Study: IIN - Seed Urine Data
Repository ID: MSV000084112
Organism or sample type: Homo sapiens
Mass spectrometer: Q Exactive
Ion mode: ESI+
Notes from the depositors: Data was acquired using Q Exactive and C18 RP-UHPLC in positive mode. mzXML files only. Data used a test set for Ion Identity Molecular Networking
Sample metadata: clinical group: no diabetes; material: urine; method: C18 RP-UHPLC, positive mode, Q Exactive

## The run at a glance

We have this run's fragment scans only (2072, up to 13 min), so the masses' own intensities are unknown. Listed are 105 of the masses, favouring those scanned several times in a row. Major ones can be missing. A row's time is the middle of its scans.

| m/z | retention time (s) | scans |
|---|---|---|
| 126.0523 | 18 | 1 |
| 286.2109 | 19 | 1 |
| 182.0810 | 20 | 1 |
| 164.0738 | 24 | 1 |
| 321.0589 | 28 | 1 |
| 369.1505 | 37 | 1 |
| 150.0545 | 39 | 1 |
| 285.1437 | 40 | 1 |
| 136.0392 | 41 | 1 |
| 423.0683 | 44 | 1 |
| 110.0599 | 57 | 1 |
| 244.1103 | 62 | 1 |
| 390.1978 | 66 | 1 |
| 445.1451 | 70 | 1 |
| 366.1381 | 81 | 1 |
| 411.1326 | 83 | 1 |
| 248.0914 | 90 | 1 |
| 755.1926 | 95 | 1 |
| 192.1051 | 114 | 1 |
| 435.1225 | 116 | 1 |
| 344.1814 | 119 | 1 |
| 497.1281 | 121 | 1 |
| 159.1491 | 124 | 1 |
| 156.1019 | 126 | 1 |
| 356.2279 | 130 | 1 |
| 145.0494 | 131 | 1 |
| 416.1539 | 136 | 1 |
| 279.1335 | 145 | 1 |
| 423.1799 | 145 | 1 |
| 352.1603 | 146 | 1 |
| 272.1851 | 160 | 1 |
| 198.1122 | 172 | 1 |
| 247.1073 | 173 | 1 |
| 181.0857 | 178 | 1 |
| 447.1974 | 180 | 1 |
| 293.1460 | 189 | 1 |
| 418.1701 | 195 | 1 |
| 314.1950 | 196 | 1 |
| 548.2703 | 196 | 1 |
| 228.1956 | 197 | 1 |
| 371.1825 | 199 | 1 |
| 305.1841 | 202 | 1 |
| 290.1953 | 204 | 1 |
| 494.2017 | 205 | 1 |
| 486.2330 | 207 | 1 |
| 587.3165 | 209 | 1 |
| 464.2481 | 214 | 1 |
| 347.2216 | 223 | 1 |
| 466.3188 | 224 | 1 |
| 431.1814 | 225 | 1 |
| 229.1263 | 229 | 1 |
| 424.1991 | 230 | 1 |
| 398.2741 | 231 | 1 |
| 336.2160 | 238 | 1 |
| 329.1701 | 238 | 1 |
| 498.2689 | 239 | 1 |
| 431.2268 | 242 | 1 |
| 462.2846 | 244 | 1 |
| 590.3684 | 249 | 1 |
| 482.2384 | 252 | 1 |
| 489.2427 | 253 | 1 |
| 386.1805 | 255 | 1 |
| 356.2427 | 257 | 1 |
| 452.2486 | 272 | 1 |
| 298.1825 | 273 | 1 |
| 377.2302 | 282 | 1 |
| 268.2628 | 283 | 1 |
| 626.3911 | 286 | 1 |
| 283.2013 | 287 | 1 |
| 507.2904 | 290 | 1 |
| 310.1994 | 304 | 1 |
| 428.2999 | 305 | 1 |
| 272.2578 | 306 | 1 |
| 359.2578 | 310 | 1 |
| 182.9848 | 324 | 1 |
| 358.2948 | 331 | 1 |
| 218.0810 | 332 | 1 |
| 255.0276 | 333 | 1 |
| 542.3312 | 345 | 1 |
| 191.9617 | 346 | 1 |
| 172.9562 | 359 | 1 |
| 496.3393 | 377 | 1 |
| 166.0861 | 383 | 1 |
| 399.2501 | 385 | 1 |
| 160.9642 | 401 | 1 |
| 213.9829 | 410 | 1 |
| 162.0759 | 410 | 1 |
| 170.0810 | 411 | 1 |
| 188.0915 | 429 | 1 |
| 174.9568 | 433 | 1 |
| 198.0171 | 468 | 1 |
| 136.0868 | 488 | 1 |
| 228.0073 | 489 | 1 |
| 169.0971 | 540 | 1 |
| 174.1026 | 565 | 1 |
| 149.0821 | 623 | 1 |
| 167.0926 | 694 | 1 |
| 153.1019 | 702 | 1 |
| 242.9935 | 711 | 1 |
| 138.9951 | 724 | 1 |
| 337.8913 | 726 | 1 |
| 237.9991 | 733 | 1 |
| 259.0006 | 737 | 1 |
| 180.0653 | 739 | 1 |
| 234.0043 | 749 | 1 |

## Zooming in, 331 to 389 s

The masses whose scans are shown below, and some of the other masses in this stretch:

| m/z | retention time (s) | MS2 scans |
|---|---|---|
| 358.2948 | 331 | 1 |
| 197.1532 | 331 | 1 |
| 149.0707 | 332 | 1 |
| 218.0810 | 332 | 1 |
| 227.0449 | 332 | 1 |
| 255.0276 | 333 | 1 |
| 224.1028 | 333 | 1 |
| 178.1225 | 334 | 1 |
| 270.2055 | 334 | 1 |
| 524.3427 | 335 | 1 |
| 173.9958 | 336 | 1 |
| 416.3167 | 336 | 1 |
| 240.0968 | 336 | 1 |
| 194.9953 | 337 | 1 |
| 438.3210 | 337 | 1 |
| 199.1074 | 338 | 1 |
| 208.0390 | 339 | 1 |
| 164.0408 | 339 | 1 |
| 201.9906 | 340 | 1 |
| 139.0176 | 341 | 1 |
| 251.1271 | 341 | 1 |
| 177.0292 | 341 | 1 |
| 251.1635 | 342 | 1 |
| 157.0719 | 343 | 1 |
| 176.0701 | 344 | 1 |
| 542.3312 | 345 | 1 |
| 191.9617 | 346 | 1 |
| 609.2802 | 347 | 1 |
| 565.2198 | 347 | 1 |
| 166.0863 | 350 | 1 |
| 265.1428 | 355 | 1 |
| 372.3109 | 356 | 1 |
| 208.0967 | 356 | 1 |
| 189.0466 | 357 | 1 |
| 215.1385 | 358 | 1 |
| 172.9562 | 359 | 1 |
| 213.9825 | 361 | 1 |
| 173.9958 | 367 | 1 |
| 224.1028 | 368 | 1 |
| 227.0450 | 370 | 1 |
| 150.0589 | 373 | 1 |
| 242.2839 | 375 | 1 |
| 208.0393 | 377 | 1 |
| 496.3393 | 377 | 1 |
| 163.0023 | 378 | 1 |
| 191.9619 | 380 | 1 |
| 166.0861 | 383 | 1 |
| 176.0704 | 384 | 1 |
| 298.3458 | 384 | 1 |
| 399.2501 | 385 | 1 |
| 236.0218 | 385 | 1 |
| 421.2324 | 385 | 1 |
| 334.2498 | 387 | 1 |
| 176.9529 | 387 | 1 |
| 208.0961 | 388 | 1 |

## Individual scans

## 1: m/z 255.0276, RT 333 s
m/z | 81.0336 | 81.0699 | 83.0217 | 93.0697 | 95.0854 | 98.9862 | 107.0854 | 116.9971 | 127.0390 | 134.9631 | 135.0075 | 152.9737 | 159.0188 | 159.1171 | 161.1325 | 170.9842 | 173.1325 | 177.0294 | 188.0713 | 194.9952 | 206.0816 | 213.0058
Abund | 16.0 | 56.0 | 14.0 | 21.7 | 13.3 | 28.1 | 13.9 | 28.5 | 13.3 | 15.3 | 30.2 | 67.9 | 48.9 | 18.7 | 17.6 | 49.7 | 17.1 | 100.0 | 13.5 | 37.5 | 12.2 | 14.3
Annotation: Fragments with one fitting formula: 127.0390 C6H7O3+, 81.0336 C5H5O+.

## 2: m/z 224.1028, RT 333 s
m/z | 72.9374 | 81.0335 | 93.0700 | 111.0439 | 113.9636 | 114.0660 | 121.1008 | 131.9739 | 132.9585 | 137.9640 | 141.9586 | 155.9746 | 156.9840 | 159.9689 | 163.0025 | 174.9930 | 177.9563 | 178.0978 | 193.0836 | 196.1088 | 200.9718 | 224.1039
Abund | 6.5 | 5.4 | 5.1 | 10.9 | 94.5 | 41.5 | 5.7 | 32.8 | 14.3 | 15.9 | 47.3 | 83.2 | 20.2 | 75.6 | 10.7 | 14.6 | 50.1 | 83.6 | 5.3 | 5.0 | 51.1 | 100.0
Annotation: Ion formula probably C10H14N3O3+. The call may need more than this one scan. Some main peaks are unassigned, so the spectrum may be mixed.

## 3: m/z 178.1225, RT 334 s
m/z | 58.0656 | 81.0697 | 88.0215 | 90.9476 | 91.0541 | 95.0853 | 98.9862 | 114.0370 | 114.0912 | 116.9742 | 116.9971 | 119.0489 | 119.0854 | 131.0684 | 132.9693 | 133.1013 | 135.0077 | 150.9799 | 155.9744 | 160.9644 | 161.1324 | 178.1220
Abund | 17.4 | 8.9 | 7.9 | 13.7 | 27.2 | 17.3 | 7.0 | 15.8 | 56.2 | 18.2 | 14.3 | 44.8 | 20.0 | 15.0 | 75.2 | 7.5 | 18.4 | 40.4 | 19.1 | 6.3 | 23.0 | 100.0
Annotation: Ion formula probably C11H16NO+.

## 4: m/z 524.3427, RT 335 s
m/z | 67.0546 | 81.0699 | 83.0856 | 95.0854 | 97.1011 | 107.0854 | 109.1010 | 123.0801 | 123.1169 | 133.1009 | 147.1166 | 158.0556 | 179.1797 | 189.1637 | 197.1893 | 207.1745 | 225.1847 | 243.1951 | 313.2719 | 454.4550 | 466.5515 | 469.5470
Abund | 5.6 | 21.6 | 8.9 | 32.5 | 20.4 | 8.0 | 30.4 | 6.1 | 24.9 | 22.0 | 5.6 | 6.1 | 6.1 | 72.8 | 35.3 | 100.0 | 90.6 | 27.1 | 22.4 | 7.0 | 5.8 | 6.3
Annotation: Formula candidates: C25H50NO10+ 0.64. Top candidate: [M+NH4]+ of C25H46O10. Under C25H50NO10+: assigned product ions: 243.1951 C14H27O3+, 225.1847 C14H25O2+, 207.1745 C14H23O+, 197.1893 C13H25O+, 189.1637 C14H21+, 179.1797 C13H23+, 147.1166 C11H15+, 133.1009 C10H13+, 123.1169 C9H15+, 123.0801 C8H11O+, 109.1010 C8H13+, 107.0854 C8H11+, 97.1011 C7H13+, 95.0854 C7H11+, 83.0856 C6H11+, 81.0699 C6H9+, 67.0546 C5H7+.

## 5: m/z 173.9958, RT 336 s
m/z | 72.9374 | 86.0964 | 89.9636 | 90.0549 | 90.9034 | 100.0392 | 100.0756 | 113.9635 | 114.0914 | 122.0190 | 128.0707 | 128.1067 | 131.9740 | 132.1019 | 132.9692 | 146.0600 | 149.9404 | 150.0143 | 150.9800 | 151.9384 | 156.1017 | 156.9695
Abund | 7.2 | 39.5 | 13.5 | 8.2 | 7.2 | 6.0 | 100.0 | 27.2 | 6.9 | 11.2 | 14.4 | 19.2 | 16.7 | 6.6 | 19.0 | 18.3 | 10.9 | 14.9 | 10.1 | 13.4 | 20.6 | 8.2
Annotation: No confident match or formula.

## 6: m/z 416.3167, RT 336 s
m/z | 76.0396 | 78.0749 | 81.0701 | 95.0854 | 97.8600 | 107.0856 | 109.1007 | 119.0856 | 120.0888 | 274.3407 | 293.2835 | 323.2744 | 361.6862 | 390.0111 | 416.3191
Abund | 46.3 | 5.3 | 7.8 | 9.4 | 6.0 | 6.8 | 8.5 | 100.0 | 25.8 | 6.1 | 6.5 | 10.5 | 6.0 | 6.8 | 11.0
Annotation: [M+H-H2O]+ of C26H43NO4, probably Glycolithocholic acid, CC(CCC(=O)NCC(=O)O)C1CCC2C3CCC4CC(O)CCC4(C)C3CCC12C. Likely class: Steroids and steroid derivatives. This scan alone may not settle the call.
Possible structures for C26H43NO4 [M+H-H2O]+ (probability):
- Glycolithocholic acid, CC(CCC(=O)NCC(=O)O)C1CCC2C3CCC4CC(O)CCC4(C)C3CCC12C (0.71)
- something else (0.29)
Annotated peaks:
- 76.0396 C2H6NO2+
- 81.0701 C6H9+
- 95.0854 C7H11+
- 107.0856 C8H11+
- 109.1007 C8H13+
- 119.0856 C9H11+
- 293.2835 C20H37O+ (loss of C6H5NO2)
- 323.2744 C24H35+ (loss of C2H7NO3)
- 416.3191 precursor

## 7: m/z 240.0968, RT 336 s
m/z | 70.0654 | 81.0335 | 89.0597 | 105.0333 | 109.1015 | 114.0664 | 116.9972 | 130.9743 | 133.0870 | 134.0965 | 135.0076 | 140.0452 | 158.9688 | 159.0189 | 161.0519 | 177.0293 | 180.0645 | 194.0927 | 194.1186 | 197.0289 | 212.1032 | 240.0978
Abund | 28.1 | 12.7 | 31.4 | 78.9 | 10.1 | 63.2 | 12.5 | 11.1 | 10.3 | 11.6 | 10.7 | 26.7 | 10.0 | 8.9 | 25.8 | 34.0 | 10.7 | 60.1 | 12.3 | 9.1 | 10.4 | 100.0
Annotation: Ion formula probably C10H14N3O4+.
Annotated peaks:
- 70.0654 C4H8N+ (loss of C6H6N2O4)
- 81.0335 C5H5O+ (loss of C5H9N3O3)
- 89.0597 C4H9O2+ (loss of C6H5N3O2)
- 105.0333 C7H5O+ (loss of C3H9N3O3)
- 109.1015 C8H13+ (loss of C2HN3O4)
- 114.0664 C4H8N3O+ (loss of C6H6O3)
- 134.0965 C9H12N+ (loss of CH2N2O4)
- 140.0452 C5H6N3O2+ (loss of C5H8O2)
- 177.0293 C8H5N2O3+
- 180.0645 C9H10NO3+ (loss of CH4N2O)
- 194.0927 C9H12N3O2+ (loss of CH2O2)
- 212.1032 C9H14N3O3+ (loss of CO)
- 240.0978 precursor

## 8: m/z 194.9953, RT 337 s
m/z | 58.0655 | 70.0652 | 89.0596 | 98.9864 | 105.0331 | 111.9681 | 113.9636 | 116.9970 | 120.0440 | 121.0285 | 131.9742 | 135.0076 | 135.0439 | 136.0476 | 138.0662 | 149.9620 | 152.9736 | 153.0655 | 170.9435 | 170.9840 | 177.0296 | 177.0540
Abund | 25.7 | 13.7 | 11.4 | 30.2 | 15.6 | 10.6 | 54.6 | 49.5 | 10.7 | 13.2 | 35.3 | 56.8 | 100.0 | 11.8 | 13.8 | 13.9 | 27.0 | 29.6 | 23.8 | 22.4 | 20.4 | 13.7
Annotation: Likely calcium adduct ion: CaC2H8N4O2Cl+.

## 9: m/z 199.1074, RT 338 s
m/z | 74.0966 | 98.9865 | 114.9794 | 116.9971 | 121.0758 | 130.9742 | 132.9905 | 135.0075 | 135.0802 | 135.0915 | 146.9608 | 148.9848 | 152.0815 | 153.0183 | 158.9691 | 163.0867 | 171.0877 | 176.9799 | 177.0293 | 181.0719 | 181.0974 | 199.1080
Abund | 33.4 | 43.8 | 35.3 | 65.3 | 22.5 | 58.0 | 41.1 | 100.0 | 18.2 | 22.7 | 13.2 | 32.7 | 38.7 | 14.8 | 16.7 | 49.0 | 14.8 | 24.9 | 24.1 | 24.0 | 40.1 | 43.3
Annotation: Ion formula probably C9H15N2O3+. This ion alone may not settle the call. Some main peaks are unassigned, so the spectrum may be mixed.

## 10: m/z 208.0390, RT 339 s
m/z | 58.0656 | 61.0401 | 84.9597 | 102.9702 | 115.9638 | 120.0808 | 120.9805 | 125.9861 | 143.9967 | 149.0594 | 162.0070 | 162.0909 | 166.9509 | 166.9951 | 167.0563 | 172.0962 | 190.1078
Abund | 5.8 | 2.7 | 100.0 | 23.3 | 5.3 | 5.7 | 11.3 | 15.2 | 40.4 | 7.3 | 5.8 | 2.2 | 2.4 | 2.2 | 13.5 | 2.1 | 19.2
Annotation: Likely calcium adduct ion: CaC7H10N3O2+.

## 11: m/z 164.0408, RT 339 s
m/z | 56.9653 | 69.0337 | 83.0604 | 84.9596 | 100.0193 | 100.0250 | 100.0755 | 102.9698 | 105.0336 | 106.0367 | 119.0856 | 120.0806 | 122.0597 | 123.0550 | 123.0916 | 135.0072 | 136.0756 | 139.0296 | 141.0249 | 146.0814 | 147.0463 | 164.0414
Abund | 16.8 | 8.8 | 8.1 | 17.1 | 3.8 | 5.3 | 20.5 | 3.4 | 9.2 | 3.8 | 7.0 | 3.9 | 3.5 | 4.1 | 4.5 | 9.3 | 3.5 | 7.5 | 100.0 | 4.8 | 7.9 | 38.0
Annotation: No confident match or formula.

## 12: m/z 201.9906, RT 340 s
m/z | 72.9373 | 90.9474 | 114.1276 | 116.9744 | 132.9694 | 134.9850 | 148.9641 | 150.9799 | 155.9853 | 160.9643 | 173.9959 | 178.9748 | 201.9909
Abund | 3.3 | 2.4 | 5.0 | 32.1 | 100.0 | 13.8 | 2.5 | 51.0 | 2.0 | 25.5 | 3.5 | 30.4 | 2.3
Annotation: Reads as inorganic or metal-containing ion.

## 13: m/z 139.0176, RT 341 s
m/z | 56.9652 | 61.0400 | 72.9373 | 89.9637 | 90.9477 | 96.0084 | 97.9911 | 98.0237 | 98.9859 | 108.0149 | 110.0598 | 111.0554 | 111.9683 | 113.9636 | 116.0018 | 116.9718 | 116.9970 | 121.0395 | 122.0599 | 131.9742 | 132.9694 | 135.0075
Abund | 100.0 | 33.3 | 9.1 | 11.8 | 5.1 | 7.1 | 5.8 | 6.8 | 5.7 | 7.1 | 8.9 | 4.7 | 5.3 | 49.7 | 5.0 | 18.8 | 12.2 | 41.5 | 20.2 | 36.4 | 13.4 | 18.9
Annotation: Reads as inorganic or metal-containing ion. This scan alone may not settle the call.

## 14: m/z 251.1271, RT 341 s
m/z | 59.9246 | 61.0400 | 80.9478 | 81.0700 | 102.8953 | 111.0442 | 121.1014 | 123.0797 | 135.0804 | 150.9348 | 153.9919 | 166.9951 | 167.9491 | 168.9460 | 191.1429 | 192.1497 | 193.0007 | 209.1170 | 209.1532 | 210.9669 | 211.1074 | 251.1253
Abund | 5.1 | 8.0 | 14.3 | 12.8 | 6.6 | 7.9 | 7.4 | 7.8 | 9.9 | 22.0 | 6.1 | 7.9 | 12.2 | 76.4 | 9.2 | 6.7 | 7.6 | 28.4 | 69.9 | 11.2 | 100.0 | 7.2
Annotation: Ion formula probably C14H19O4+. This scan alone may not settle the call. Some main peaks are unassigned, so the spectrum may be mixed.

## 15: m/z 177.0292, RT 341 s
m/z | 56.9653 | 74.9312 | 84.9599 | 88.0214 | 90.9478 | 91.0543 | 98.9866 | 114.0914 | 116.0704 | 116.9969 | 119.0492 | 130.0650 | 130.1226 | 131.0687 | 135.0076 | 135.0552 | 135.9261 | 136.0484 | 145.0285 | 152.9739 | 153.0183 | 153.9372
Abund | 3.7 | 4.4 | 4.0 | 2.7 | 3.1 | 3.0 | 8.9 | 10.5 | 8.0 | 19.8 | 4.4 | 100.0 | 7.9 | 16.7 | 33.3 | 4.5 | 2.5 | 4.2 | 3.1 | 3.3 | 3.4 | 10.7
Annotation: No annotation.

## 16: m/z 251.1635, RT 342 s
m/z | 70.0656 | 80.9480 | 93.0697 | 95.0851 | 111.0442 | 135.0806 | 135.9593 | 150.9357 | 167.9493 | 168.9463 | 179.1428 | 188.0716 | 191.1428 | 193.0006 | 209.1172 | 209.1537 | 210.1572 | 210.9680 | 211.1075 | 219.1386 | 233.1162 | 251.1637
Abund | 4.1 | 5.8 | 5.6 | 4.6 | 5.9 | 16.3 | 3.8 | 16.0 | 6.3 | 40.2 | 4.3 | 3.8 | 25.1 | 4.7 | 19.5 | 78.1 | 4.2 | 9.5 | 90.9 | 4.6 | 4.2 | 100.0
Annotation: Likely formula C15H22O3 ([M+H]+, ion C15H23O3+).

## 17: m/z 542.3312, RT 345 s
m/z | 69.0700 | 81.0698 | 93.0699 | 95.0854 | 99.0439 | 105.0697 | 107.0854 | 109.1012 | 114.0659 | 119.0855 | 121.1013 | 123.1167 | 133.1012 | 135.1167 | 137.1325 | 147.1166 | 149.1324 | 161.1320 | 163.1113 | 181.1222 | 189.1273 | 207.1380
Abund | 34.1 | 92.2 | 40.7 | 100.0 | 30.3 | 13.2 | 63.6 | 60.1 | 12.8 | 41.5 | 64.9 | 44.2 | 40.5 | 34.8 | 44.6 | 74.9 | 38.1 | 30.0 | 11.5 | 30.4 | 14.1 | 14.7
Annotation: Formula candidates: C28H48NO9+ 0.79. Under C28H48NO9+: assigned ions: 207.1380 C13H19O2+, 189.1273 C13H17O+, 181.1222 C11H17O2+, 163.1113 C11H15O+, 161.1320 C12H17+, 149.1324 C11H17+, 147.1166 C11H15+, 137.1325 C10H17+, 135.1167 C10H15+, 133.1012 C10H13+, 123.1167 C9H15+, 121.1013 C9H13+, 119.0855 C9H11+, 109.1012 C8H13+, 107.0854 C8H11+, 105.0697 C8H9+, 99.0439 C5H7O2+, 95.0854 C7H11+, 93.0699 C7H9+, 81.0698 C6H9+, 69.0700 C5H9+.

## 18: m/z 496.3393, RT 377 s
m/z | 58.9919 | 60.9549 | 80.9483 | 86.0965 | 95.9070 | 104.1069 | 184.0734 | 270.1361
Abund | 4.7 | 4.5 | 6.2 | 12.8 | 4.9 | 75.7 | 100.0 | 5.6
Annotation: Fragments are those of a lysophosphatidylcholine. Mass fits LPC 16:0, C24H50NO7P, as [M+H]+. The spectrum gives chain length, not branching or attachment site.
Annotated peaks:
- 86.0965 C5H12N+
- 104.1069 C5H14NO+
- 184.0734 C5H15NO4P+

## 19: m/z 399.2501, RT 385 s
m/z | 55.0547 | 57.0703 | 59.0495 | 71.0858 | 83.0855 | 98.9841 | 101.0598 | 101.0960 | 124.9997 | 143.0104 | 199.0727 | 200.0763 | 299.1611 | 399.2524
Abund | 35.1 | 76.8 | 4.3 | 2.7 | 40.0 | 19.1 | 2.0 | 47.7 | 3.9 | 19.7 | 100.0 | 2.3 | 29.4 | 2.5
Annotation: Tri(butoxyethyl)phosphate, CCCCOCCOP(=O)(OCCOCCCC)OCCOCCCC; C18H39O7P, [M+H]+. No standard was run. Likely class: Organic phosphoric acids and derivatives.
Possible structures for C18H39O7P [M+H]+ (probability):
- Tri(butoxyethyl)phosphate, CCCCOCCOP(=O)(OCCOCCCC)OCCOCCCC (0.97)
- something else (0.03)
Annotated peaks:
- 55.0547 C4H7+
- 57.0703 C4H9+
- 59.0495 C3H7O+
- 83.0855 C6H11+
- 98.9841 H4O4P+
- 101.0960 C6H13O+
- 143.0104 C2H8O5P+
- 199.0727 C6H16O5P+
- 299.1611 C12H28O6P+ (loss of C6H12O)
- 399.2524 precursor

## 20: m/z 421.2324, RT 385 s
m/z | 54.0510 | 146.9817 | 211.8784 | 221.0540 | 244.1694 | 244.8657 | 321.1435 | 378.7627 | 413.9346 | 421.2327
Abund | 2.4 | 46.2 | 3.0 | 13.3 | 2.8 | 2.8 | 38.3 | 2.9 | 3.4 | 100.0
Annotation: Elutes with scan 19, and together they fit one molecule, C18H39O7P, as [M+H]+ there and [M+Na]+ here. So this ion is probably C18H39NaO7P+.
Possible structures for C18H39O7P [M+Na]+ (probability):
- Tri(butoxyethyl)phosphate, CCCCOCCOP(=O)(OCCOCCCC)OCCOCCCC (0.17)
- something else (0.83)
Annotated peaks:
- 146.9817 C2H5NaO4P+
- 221.0540 C6H15NaO5P+
- 321.1435 C12H27NaO6P+ (loss of C6H12O)
- 421.2327 precursor

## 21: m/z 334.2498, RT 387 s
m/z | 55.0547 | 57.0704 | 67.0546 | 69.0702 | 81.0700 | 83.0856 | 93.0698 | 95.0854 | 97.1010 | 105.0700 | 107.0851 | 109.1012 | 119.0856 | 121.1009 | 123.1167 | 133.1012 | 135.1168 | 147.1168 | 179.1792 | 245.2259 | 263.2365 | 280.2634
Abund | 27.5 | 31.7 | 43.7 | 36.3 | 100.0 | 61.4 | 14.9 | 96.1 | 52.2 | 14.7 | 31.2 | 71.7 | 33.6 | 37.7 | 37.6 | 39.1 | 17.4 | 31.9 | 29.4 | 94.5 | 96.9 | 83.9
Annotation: Fragments with one fitting formula: 147.1168 C11H15+, 135.1168 C10H15+, 133.1012 C10H13+, 123.1167 C9H15+, 121.1009 C9H13+, 119.0856 C9H11+, 109.1012 C8H13+, 107.0851 C8H11+, 105.0700 C8H9+, 97.1010 C7H13+, 95.0854 C7H11+, 93.0698 C7H9+, 83.0856 C6H11+, 81.0700 C6H9+, 69.0702 C5H9+, 67.0546 C5H7+, 57.0704 C4H9+, 55.0547 C4H7+.

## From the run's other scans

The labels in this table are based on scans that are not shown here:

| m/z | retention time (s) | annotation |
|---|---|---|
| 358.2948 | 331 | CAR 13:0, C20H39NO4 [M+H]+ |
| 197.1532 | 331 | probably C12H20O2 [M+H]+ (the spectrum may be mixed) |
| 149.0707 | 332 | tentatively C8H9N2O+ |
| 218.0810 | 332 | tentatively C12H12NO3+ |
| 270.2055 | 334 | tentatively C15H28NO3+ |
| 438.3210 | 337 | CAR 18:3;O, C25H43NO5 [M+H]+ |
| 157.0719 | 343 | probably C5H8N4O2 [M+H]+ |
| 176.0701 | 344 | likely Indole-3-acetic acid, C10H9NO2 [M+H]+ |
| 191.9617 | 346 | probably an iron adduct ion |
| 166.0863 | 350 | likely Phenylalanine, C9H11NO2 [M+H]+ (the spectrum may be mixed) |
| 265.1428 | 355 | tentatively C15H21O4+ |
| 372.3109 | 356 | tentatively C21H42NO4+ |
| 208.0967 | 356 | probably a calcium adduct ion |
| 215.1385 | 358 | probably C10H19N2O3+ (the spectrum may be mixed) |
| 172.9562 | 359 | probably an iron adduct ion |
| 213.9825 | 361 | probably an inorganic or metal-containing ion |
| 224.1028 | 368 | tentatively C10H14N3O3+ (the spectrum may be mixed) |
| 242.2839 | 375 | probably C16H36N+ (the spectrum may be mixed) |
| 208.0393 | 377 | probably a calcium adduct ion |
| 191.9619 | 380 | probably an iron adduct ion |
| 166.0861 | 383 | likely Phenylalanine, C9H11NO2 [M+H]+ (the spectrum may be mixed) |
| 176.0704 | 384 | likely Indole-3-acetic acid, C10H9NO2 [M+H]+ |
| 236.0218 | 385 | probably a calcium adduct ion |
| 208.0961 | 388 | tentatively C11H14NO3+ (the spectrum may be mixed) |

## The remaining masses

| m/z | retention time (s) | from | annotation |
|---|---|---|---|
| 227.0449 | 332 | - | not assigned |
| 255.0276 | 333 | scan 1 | not assigned |
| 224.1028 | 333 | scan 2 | tentatively C10H14N3O3+ (the spectrum may be mixed) |
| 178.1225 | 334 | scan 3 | tentatively C11H16NO+ |
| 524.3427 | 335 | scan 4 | not assigned |
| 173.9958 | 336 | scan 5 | not assigned |
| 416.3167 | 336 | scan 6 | likely Glycolithocholic acid, C26H43NO4 [M+H-H2O]+ |
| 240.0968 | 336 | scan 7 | tentatively C10H14N3O4+ |
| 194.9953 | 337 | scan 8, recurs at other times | probably a calcium adduct ion (perhaps background, or a peak's tail) |
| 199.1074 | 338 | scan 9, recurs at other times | tentatively C9H15N2O3+ (the spectrum may be mixed) (perhaps background, or a peak's tail) |
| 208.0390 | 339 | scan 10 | probably a calcium adduct ion |
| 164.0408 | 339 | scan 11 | not assigned |
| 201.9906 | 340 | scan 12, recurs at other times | probably an inorganic or metal-containing ion (perhaps background, or a peak's tail) |
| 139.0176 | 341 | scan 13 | probably an inorganic or metal-containing ion |
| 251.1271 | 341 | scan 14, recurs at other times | tentatively C14H19O4+ (the spectrum may be mixed) (perhaps background, or a peak's tail) |
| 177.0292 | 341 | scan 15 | not assigned |
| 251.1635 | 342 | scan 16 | probably C15H22O3 [M+H]+ |
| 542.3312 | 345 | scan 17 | not assigned |
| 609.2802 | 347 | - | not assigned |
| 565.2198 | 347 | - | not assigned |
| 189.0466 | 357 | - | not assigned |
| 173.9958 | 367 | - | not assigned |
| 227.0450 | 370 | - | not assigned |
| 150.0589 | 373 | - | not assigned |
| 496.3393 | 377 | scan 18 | LPC 16:0, C24H50NO7P [M+H]+ |
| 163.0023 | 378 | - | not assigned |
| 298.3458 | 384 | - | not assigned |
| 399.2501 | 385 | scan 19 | Tri(butoxyethyl)phosphate, C18H39O7P [M+H]+, usually a lab contaminant |
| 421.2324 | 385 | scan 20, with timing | probably [M+Na]+ of the molecule that gives 399.2501 (Tri(butoxyethyl)phosphate), usually a lab contaminant |
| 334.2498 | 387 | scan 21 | not assigned |
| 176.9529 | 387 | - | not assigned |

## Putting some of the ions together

- At 385 s, 2 masses probably come from one molecule, Tri(butoxyethyl)phosphate (C18H39O7P), usually a lab contaminant: 399.2501 [M+H]+ and 421.2324 [M+Na]+.